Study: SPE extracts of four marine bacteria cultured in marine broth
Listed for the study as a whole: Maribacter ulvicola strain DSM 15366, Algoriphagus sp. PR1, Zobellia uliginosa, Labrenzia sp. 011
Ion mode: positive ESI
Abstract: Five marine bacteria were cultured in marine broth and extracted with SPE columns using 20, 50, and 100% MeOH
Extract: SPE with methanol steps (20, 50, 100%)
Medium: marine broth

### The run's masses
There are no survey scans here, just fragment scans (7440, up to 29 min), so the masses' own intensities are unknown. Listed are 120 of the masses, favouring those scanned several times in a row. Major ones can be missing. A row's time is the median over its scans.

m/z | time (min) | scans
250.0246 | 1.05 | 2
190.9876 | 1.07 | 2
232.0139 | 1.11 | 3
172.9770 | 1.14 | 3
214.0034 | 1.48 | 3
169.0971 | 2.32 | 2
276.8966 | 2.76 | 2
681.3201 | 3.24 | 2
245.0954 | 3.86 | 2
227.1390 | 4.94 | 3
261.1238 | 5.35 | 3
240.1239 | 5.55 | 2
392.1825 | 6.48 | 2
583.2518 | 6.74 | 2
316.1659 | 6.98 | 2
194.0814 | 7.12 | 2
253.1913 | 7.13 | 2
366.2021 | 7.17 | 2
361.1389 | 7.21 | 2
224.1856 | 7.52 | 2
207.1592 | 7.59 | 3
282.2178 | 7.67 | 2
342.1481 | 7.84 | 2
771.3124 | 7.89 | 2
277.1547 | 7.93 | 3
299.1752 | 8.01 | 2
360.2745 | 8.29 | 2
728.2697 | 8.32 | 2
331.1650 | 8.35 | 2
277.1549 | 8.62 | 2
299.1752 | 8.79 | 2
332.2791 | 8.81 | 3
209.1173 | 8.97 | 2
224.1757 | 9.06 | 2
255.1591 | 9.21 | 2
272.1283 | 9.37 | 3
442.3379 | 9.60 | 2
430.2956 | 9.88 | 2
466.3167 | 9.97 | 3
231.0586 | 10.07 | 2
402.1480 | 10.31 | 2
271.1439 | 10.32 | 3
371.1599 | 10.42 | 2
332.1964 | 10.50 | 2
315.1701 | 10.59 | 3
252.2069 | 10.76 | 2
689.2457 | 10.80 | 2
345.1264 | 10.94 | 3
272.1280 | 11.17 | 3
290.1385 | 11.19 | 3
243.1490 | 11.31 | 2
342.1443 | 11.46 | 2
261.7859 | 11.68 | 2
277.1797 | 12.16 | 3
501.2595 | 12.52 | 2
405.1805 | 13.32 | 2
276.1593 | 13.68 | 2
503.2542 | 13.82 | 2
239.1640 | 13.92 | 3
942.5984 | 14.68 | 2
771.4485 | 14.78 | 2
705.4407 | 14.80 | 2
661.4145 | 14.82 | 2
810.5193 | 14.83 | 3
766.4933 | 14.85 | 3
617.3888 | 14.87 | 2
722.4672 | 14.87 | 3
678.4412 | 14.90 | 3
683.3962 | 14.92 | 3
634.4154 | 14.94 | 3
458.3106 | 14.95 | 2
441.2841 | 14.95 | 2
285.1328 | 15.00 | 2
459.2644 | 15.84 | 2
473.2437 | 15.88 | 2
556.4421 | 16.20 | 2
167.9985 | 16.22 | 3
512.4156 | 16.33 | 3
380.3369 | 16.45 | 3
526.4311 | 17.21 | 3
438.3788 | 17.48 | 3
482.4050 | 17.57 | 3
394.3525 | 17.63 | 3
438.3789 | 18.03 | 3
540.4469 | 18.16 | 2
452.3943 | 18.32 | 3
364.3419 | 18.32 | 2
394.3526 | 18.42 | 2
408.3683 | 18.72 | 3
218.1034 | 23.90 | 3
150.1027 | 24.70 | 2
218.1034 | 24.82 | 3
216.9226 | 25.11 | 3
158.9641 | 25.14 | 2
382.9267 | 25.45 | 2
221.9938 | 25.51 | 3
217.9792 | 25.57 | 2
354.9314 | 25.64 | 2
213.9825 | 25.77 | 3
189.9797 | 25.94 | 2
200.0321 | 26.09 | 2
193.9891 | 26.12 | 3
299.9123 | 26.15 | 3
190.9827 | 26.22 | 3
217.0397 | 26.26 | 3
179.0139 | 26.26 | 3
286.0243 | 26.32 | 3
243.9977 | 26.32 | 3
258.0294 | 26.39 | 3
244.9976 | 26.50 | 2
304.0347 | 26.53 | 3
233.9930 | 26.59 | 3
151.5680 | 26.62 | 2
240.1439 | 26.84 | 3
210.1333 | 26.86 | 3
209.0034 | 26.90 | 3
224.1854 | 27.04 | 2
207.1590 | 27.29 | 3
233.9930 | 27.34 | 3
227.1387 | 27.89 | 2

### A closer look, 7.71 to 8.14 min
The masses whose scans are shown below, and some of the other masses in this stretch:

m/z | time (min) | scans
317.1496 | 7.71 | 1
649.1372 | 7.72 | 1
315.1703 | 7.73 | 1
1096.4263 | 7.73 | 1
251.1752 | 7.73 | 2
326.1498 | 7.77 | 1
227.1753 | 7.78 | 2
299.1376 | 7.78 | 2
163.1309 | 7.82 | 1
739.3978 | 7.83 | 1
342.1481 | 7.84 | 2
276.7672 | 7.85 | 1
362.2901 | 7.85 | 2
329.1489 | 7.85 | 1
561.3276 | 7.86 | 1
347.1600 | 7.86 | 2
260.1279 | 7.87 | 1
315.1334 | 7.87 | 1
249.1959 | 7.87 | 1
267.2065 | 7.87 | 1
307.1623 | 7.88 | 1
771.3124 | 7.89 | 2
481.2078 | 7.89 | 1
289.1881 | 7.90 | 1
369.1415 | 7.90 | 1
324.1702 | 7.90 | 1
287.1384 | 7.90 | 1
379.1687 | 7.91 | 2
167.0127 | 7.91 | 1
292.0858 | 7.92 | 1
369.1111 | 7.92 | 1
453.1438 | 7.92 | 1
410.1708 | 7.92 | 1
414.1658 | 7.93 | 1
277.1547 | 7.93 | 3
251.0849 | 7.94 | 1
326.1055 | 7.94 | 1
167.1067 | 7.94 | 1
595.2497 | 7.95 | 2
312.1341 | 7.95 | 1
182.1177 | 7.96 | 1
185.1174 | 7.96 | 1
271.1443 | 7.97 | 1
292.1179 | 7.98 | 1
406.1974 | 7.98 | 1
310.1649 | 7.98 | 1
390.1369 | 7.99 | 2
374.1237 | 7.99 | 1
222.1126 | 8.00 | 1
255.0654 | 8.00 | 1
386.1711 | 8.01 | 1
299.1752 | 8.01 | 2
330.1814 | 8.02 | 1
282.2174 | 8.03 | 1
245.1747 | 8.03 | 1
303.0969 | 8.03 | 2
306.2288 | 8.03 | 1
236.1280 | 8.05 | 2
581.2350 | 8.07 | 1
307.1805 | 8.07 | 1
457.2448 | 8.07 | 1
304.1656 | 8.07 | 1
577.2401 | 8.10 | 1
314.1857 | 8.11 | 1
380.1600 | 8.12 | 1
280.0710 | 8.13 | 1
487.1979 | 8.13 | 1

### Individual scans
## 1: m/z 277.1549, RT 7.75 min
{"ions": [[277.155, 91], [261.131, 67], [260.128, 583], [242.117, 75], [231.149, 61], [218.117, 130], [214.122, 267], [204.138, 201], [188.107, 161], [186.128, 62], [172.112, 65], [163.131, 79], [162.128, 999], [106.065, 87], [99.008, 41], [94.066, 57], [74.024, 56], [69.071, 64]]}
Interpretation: The ion is C15H21N2O3+. (p = 0.99).
Assigned peaks: 277.155 = C15H21N2O3+ (precursor) | 260.128 = C15H18NO3+ (loss of NH3) | 242.117 = C15H16NO2+ (loss of H2O + NH3) | 231.149 = C14H19N2O+ (loss of CH2O2) | 218.117 = C13H16NO2+ (loss of C2H5NO) | 214.122 = C14H16NO+ (loss of CH5NO2) | 204.138 = C13H18NO+ (loss of C2H3NO2) | 188.107 = C12H14NO+ (loss of C3H7NO2) | 186.128 = C13H16N+ (loss of C2H5NO3) | 172.112 = C12H14N+ | 162.128 = C11H16N+ | 106.065 = C7H8N+ | 99.008 = C4H3O3+ | 94.066 = C6H8N+ | 74.024 = C2H4NO2+ | 69.071 = C5H9+

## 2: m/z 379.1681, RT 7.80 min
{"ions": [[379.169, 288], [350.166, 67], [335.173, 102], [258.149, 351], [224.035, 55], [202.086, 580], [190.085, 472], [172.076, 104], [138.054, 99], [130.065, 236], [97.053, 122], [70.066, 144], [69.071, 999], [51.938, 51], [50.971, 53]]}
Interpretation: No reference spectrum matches. Tentative formulas, best first: C19H27N2O4S+ 0.32. Fragments with one fitting formula: 130.065 C9H8N+, 70.066 C4H8N+, 69.071 C5H9+.

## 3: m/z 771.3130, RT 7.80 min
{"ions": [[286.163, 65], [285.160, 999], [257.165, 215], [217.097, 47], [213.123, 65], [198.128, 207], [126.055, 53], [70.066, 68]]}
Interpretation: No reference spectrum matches. No confident formula. Fragments with one fitting formula: 126.055 C6H8NO2+, 70.066 C4H8N+.

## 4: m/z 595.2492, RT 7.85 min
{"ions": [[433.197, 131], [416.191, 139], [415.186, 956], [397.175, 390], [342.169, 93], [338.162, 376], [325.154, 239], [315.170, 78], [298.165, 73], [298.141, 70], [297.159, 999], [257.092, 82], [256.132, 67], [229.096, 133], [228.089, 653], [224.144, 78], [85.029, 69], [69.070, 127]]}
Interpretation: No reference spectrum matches. Tentative formulas, best first: C28H39N2O12+ 0.13. Neutral losses: C6H10O5 to 433.197, C6H12O6 to 415.186. Fragments with one fitting formula: 85.029 C4H5O2+, 69.070 C5H9+.

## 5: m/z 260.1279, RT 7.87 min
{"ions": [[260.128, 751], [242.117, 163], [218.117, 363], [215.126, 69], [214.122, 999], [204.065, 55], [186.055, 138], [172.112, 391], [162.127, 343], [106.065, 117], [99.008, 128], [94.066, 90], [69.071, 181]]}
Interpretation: The ion is C15H18NO3+. (p = 1.00).
Assigned peaks: 260.128 = C15H18NO3+ (precursor) | 242.117 = C15H16NO2+ (loss of H2O) | 218.117 = C13H16NO2+ (loss of C2H2O) | 214.122 = C14H16NO+ (loss of CH2O2) | 204.065 = C11H10NO3+ (loss of C4H8) | 186.055 = C11H8NO2+ (loss of C4H10O) | 172.112 = C12H14N+ (loss of C3H4O3) | 162.127 = C11H16N+ (loss of C4H2O3) | 106.065 = C7H8N+ | 99.008 = C4H3O3+ | 94.066 = C6H8N+ | 69.071 = C5H9+

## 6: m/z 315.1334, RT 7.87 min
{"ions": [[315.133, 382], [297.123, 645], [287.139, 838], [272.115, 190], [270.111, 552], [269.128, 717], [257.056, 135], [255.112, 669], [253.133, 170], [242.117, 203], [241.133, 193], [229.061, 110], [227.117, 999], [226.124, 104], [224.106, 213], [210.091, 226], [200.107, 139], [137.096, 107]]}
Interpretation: Likely formula C17H18N2O4 ([M+H]+, ion C17H19N2O4+). (p = 0.94).
Assigned peaks: 315.133 = C17H19N2O4+ (precursor) | 297.123 = C17H17N2O3+ (loss of H2O) | 287.139 = C16H19N2O3+ (loss of CO) | 272.115 = C15H16N2O3+• | 269.128 = C16H17N2O2+ (loss of CH2O2) | 257.056 = C13H9N2O4+ (loss of C4H10) | 255.112 = C15H15N2O2+ (loss of C2H4O2) | 253.133 = C16H17N2O+ (loss of CH2O3) | 242.117 = C15H16NO2+ (loss of C2H3NO2) | 241.133 = C15H17N2O+ (loss of C2H2O3) | 229.061 = C12H9N2O3+ (loss of C5H10O) | 227.117 = C14H15N2O+ (loss of C3H4O3) | 226.124 = C15H16NO+ (loss of C2H3NO3) | 224.106 = C15H14NO+ (loss of C2H5NO3) | 210.091 = C14H12NO+ | 200.107 = C13H14NO+ | 137.096 = C9H13O+
Structure candidates for C17H18N2O4 [M+H]+, most likely first: C=CC1=C(C)C(=O)NC1=Cc1[nH]c(C=O)c(CCC(=O)O)c1C, p=18% | C=CC1=C(C)C(=Cc2[nH]c(C=O)c(CCC(=O)O)c2C)NC1=O, p=9% | not listed, p=73%

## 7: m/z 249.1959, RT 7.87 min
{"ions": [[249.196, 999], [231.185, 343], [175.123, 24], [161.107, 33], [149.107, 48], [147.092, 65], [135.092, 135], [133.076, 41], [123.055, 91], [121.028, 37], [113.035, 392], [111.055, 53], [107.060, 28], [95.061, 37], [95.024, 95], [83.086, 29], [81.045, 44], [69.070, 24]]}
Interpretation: Ion formula probably C15H25N2O+. (p = 0.69).
Assigned peaks: 249.196 = C15H25N2O+ (precursor) | 231.185 = C15H23N2+ (loss of H2O) | 175.123 = C11H15N2+ (loss of C4H10O) | 161.107 = C10H13N2+ (loss of C5H12O) | 149.107 = C9H13N2+ | 147.092 = C9H11N2+ | 135.092 = C8H11N2+ | 133.076 = C8H9N2+ | 123.055 = C6H7N2O+ | 111.055 = C5H7N2O+ | 107.060 = C6H7N2+ | 95.061 = C5H7N2+ | 95.024 = C4H3N2O+ | 83.086 = C6H11+ | 81.045 = C4H5N2+ | 69.070 = C5H9+

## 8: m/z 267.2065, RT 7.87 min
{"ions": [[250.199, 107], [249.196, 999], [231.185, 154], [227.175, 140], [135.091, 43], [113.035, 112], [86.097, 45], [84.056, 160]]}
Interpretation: Likely formula C15H26N2O2 ([M+H]+, ion C15H27N2O2+). (p = 0.95).
Assigned peaks: 249.196 = C15H25N2O+ (loss of H2O) | 231.185 = C15H23N2+ (loss of 2 H2O) | 227.175 = C12H23N2O2+ (loss of C3H4) | 135.091 = C8H11N2+ | 113.035 = C4H5N2O2+ | 86.097 = C5H12N+

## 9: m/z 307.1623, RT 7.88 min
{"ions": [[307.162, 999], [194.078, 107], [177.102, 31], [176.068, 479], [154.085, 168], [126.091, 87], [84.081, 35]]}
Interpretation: Ion formula probably C14H24N2NaO4+. (p = 0.51).
Assigned peaks: 307.162 = C14H24N2NaO4+ (precursor) | 194.078 = C8H13NNaO3+ | 177.102 = C10H13N2O+ | 176.068 = C8H11NNaO2+ | 126.091 = C7H12NO+ | 84.081 = C5H10N+

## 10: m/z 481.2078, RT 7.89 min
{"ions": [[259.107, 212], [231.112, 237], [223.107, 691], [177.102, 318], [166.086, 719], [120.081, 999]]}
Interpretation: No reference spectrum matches. Tentative formulas, best first: C25H29N4O6+ 0.38. Fragments with one fitting formula: 120.081 C8H10N+.

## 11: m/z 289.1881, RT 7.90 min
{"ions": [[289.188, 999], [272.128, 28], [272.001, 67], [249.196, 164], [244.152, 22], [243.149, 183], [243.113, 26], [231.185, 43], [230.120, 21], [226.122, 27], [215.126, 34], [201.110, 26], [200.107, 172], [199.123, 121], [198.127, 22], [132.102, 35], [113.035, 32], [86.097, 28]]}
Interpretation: Comes out with scan 8, and the two masses fit one molecule, C15H26N2O2, as [M+H]+ there and [M+Na]+ here. So this ion is probably C15H26N2NaO2+.

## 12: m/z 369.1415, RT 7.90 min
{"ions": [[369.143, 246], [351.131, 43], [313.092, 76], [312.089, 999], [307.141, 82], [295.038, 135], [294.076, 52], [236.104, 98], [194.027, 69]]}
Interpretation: The ion is C18H22N2NaO5+. Another ion of the same compound would help confirm this.

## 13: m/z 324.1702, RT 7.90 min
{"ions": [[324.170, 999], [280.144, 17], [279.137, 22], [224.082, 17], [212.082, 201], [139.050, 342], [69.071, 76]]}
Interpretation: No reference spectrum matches. Tentative formulas, best first: C19H22N3O2+ 0.89. The first would be C19H21N3O2 as [M+H]+. If C19H22N3O2+: fragments: 280.144 C17H18N3O+, 224.082 C13H10N3O+, 212.082 C12H10N3O+, 139.050 C6H7N2O2+, 69.071 C5H9+.

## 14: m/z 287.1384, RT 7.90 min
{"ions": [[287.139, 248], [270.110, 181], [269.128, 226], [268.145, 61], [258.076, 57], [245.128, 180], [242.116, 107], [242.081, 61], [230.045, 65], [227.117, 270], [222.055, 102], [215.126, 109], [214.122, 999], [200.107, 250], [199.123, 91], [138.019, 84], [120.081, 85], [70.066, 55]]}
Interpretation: The ion is C16H19N2O3+. Possibly formed in the source. (p = 0.97).
Assigned peaks: 287.139 = C16H19N2O3+ (precursor) | 269.128 = C16H17N2O2+ (loss of H2O) | 245.128 = C14H17N2O2+ (loss of C2H2O) | 242.081 = C14H12NO3+ (loss of C2H7N) | 227.117 = C14H15N2O+ (loss of C2H4O2) | 214.122 = C14H16NO+ (loss of C2H3NO2) | 200.107 = C13H14NO+ (loss of C3H5NO2) | 199.123 = C13H15N2+ (loss of C3H4O3) | 138.019 = C6H4NO3+ | 120.081 = C8H10N+ | 70.066 = C4H8N+

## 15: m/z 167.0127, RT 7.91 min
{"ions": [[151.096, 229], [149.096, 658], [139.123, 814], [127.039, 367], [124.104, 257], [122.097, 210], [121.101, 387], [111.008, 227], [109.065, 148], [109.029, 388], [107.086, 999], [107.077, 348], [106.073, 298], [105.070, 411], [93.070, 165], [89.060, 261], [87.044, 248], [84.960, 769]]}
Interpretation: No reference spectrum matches. No confident formula. Fragments with one fitting formula: 87.044 C4H7O2+.

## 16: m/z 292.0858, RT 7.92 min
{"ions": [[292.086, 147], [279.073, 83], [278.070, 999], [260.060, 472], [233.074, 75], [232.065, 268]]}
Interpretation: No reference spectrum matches. No confident formula. Neutral losses: CH4O to 260.060, C2H4O2 to 232.065.

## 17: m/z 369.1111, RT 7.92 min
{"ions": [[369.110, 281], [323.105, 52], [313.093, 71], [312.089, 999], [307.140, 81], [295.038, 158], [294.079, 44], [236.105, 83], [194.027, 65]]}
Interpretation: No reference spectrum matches. Tentative formulas, best first: C16H21N2O6S+ 0.79. The first would be C16H20N2O6S as [M+H]+. If C16H21N2O6S+: fragments: 323.105 C15H19N2O4S+, 312.089 C14H18NO5S+, 295.038 C12H11N2O5S+, 294.079 C14H16NO4S+, 194.027 C9H8NO2S+.

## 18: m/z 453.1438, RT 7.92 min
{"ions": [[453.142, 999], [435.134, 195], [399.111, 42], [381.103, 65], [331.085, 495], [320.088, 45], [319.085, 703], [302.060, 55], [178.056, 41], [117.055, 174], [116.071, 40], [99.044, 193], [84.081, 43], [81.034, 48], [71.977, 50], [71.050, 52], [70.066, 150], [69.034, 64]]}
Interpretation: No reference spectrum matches. Tentative formulas, best first: C19H25N4O7S+ 0.33. Neutral losses: H2O to 435.134. Fragments with one fitting formula: 117.055 C5H9O3+, 116.071 C5H10NO2+, 99.044 C5H7O2+, 84.081 C5H10N+, 81.034 C5H5O+, 71.050 C4H7O+, 70.066 C4H8N+, 69.034 C4H5O+.

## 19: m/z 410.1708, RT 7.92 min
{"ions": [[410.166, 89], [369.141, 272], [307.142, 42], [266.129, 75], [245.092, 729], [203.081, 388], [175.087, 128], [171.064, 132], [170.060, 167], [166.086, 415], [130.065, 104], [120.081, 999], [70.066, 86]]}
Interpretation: Likely formula C22H23N3O5 ([M+H]+, ion C22H24N3O5+). (p = 0.78). Class: Carboxylic acids and derivatives.
Assigned peaks: 266.129 = C16H16N3O+ | 245.092 = C13H13N2O3+ | 203.081 = C11H11N2O2+ | 175.087 = C10H11N2O+ | 171.064 = C6H9N3O3+• | 170.060 = C11H8NO+ | 166.086 = C9H12NO2+ | 130.065 = C9H8N+ | 120.081 = C8H10N+ | 70.066 = C4H8N+
Structure candidates for C22H23N3O5 [M+H]+, most likely first: O=C(CC1NC(=O)C(Cc2ccccc2)NC1=O)NC(Cc1ccccc1)C(=O)O (in silico), p=17% | not listed, p=83%

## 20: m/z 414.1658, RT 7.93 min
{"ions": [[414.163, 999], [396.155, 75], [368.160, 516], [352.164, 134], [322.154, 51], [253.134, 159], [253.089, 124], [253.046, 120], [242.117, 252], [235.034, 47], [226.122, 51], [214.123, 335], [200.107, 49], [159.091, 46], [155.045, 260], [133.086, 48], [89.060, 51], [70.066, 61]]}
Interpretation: Likely formula C21H23N3O6 ([M+H]+, ion C21H24N3O6+). (p = 0.81).
Assigned peaks: 414.163 = C21H24N3O6+ (precursor) | 396.155 = C21H22N3O5+ (loss of H2O) | 368.160 = C20H22N3O4+ (loss of CH2O2) | 352.164 = C20H22N3O3+ (loss of CH2O3) | 322.154 = C19H20N3O2+ (loss of C2H4O4) | 253.134 = C16H17N2O+ | 253.089 = C19H11N+• | 253.046 = C10H9N2O6+ | 242.117 = C15H16NO2+ | 235.034 = C10H7N2O5+ | 226.122 = C15H16NO+ | 214.123 = C14H16NO+ | 200.107 = C13H14NO+ | 159.091 = C10H11N2+ | 155.045 = C6H7N2O3+ | 70.066 = C4H8N+

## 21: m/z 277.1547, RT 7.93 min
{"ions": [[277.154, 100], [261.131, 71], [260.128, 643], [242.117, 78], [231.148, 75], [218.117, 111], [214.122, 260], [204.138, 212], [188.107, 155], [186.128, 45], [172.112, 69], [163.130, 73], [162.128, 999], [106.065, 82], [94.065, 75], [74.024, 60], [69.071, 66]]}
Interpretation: Likely formula C15H20N2O3 ([M+H]+, ion C15H21N2O3+). (p = 0.95).
Assigned peaks: 277.154 = C15H21N2O3+ (precursor) | 260.128 = C15H18NO3+ (loss of NH3) | 242.117 = C15H16NO2+ (loss of H2O + NH3) | 231.148 = C14H19N2O+ (loss of CH2O2) | 218.117 = C13H16NO2+ (loss of C2H5NO) | 214.122 = C14H16NO+ (loss of CH5NO2) | 204.138 = C13H18NO+ (loss of C2H3NO2) | 188.107 = C12H14NO+ (loss of C3H7NO2) | 186.128 = C13H16N+ (loss of C2H5NO3) | 172.112 = C12H14N+ | 162.128 = C11H16N+ | 106.065 = C7H8N+ | 94.065 = C6H8N+ | 74.024 = C2H4NO2+ | 69.071 = C5H9+

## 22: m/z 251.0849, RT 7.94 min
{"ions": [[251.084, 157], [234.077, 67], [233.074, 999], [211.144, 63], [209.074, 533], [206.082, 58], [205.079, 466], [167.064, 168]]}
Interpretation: Likely formula C12H14N2O2S ([M+H]+, ion C12H15N2O2S+). (p = 0.74).
Assigned peaks: 251.084 = C12H15N2O2S+ (precursor) | 233.074 = C12H13N2OS+ (loss of H2O) | 209.074 = C10H13N2OS+ (loss of C2H2O) | 205.079 = C11H13N2S+ (loss of CH2O2) | 167.064 = C8H11N2S+ (loss of C4H4O2)

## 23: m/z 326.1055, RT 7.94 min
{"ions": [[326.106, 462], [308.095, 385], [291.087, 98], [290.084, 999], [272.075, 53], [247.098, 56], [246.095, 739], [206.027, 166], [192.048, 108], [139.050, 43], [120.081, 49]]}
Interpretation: Ion formula probably C15H20NO5S+. (p = 0.64).
Assigned peaks: 326.106 = C15H20NO5S+ (precursor) | 308.095 = C15H18NO4S+ (loss of H2O) | 290.084 = C15H16NO3S+ (loss of 2 H2O) | 272.075 = C15H14NO2S+ (loss of 3 H2O) | 246.095 = C14H16NOS+ (loss of CH4O4) | 206.027 = C10H8NO2S+ | 192.048 = C10H10NOS+ | 120.081 = C8H10N+

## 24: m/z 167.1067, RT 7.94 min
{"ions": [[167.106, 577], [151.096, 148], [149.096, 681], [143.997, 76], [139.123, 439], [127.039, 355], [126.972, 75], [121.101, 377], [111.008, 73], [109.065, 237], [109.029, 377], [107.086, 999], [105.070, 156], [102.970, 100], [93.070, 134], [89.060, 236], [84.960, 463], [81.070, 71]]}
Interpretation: The ion is C10H15O2+. (p = 1.00).
Assigned peaks: 167.106 = C10H15O2+ (precursor) | 149.096 = C10H13O+ (loss of H2O) | 121.101 = C9H13+ (loss of CH2O2) | 109.065 = C7H9O+ (loss of C3H6O) | 109.029 = C6H5O2+ (loss of C4H10) | 107.086 = C8H11+ (loss of C2H4O2) | 105.070 = C8H9+ (loss of C2H6O2) | 93.070 = C7H9+ (loss of C3H6O2) | 81.070 = C6H9+ (loss of C4H6O2)

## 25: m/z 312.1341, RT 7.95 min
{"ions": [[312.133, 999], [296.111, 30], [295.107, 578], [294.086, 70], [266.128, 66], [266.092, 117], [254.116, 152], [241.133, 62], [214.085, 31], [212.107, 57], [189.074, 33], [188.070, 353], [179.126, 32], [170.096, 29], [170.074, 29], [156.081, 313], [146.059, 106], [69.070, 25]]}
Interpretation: Likely formula C17H17N3O3 ([M+H]+, ion C17H18N3O3+). (p = 0.79).
Assigned peaks: 312.133 = C17H18N3O3+ (precursor) | 295.107 = C17H15N2O3+ (loss of NH3) | 266.128 = C16H16N3O+ (loss of CH2O2) | 266.092 = C15H12N3O2+ (loss of C2H6O) | 254.116 = C16H16NO2+ (loss of CH2N2O) | 241.133 = C15H17N2O+ (loss of C2HNO2) | 214.085 = C13H12NO2+ (loss of C4H6N2O) | 212.107 = C14H14NO+ | 188.070 = C11H10NO2+ | 170.096 = C12H12N+ | 156.081 = C11H10N+ | 146.059 = C9H8NO+ | 69.070 = C5H9+

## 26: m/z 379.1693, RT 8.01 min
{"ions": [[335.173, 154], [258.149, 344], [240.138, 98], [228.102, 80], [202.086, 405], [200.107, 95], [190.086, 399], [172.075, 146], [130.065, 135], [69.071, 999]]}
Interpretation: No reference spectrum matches. Tentative formulas, best first: C19H27N2O4S+ 0.18. Fragments with one fitting formula: 130.065 C9H8N+, 69.071 C5H9+.

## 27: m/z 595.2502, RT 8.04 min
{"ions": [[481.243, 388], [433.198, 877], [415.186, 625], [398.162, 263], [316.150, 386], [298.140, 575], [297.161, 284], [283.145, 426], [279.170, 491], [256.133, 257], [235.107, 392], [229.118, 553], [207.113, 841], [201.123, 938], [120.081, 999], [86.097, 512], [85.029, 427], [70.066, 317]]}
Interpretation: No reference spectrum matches. Tentative formulas, best first: C28H39N2O12+ 0.14. Neutral losses: C6H10O5 to 433.198, C6H12O6 to 415.186. Fragments with one fitting formula: 120.081 C8H10N+, 86.097 C5H12N+, 85.029 C4H5O2+, 70.066 C4H8N+.

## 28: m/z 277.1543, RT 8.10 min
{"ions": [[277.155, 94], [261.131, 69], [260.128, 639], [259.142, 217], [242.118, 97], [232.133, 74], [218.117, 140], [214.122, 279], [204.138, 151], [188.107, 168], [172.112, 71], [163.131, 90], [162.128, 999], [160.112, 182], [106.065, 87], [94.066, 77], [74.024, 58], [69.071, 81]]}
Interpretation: The ion is C15H21N2O3+. (p = 0.99).
Assigned peaks: 277.155 = C15H21N2O3+ (precursor) | 260.128 = C15H18NO3+ (loss of NH3) | 242.118 = C15H16NO2+ (loss of H2O + NH3) | 232.133 = C14H18NO2+ (loss of CH3NO) | 218.117 = C13H16NO2+ (loss of C2H5NO) | 214.122 = C14H16NO+ (loss of CH5NO2) | 204.138 = C13H18NO+ (loss of C2H3NO2) | 188.107 = C12H14NO+ (loss of C3H7NO2) | 172.112 = C12H14N+ | 162.128 = C11H16N+ | 160.112 = C11H14N+ | 106.065 = C7H8N+ | 94.066 = C6H8N+ | 74.024 = C2H4NO2+ | 69.071 = C5H9+

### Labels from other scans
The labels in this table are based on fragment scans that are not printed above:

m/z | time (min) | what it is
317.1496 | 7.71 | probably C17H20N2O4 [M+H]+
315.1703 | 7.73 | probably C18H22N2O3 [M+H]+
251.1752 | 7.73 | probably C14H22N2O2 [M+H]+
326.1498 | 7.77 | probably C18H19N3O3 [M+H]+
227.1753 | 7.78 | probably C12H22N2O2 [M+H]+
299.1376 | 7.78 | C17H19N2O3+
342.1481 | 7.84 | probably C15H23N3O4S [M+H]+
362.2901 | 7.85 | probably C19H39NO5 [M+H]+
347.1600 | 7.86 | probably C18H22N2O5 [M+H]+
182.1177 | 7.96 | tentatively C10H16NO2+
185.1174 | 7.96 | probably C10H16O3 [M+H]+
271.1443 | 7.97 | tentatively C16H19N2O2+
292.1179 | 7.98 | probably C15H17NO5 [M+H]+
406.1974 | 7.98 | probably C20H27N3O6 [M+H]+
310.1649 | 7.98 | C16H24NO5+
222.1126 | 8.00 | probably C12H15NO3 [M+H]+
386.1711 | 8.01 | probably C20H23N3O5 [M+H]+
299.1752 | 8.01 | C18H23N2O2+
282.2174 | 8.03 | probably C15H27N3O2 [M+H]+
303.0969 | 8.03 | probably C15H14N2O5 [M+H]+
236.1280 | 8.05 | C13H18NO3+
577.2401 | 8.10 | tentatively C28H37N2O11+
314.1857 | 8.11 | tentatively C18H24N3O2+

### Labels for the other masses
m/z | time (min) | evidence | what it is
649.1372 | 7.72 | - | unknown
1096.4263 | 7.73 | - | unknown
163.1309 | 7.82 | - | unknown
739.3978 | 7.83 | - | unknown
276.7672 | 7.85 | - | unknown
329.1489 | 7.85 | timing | probably [M+H-H2O]+ of the molecule that gives 347.1600 (C18H22N2O5)
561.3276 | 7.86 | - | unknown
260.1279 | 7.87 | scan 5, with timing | probably [M+H-NH3]+ of the molecule that gives 277.1547 (C15H20N2O3)
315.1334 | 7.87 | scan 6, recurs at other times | probably C17H18N2O4 [M+H]+ (perhaps background, or a peak's tail)
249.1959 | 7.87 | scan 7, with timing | probably [M+H-H2O]+ of the molecule that gives 267.2065 (C15H26N2O2)
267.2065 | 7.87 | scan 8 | probably C15H26N2O2 [M+H]+
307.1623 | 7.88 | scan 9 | tentatively C14H24N2NaO4+
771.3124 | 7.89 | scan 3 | unknown
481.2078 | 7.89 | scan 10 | unknown
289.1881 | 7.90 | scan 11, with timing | probably [M+Na]+ of the molecule that gives 267.2065 (C15H26N2O2)
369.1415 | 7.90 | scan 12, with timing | probably [M+Na]+ of the molecule that gives 347.1600 (C18H22N2O5)
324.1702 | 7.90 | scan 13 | unknown
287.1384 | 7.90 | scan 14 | C16H19N2O3+
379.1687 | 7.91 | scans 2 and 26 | unknown
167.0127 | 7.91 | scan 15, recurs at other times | unknown (perhaps background, or a peak's tail)
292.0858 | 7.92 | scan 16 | unknown
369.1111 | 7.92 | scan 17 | unknown
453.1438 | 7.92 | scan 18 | unknown
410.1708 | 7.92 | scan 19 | probably C22H23N3O5 [M+H]+
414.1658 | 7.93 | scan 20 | probably C21H23N3O6 [M+H]+
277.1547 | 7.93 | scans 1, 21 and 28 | probably C15H20N2O3 [M+H]+
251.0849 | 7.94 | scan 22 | probably C12H14N2O2S [M+H]+
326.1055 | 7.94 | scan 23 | tentatively C15H20NO5S+
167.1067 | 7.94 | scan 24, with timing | probably [M+H-H2O]+ of the molecule that gives 185.1174 (C10H16O3)
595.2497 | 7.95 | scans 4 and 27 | unknown
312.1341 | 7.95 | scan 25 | probably C17H17N3O3 [M+H]+
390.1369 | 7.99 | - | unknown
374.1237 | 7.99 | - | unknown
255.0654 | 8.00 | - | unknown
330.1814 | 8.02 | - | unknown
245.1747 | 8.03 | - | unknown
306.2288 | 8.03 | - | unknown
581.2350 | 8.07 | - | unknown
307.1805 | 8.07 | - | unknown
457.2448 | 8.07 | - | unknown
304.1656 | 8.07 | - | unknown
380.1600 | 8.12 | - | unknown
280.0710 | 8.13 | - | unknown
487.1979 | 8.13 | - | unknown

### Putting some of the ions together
- At 7.86 min, 3 masses probably come from one molecule, C18H22N2O5: 347.1600 [M+H]+, 369.1415 [M+Na]+ and 329.1489 [M+H-H2O]+.
- At 7.87 min, 3 masses probably come from one molecule, C15H26N2O2: 267.2065 [M+H]+, 289.1881 [M+Na]+ and 249.1959 [M+H-H2O]+.
- At 7.93 min, 2 masses probably come from one molecule, C15H20N2O3: 277.1547 [M+H]+ and 260.1279 [M+H-NH3]+.
- At 7.96 min, 2 masses probably come from one molecule, C10H16O3: 185.1174 [M+H]+ and 167.1067 [M+H-H2O]+.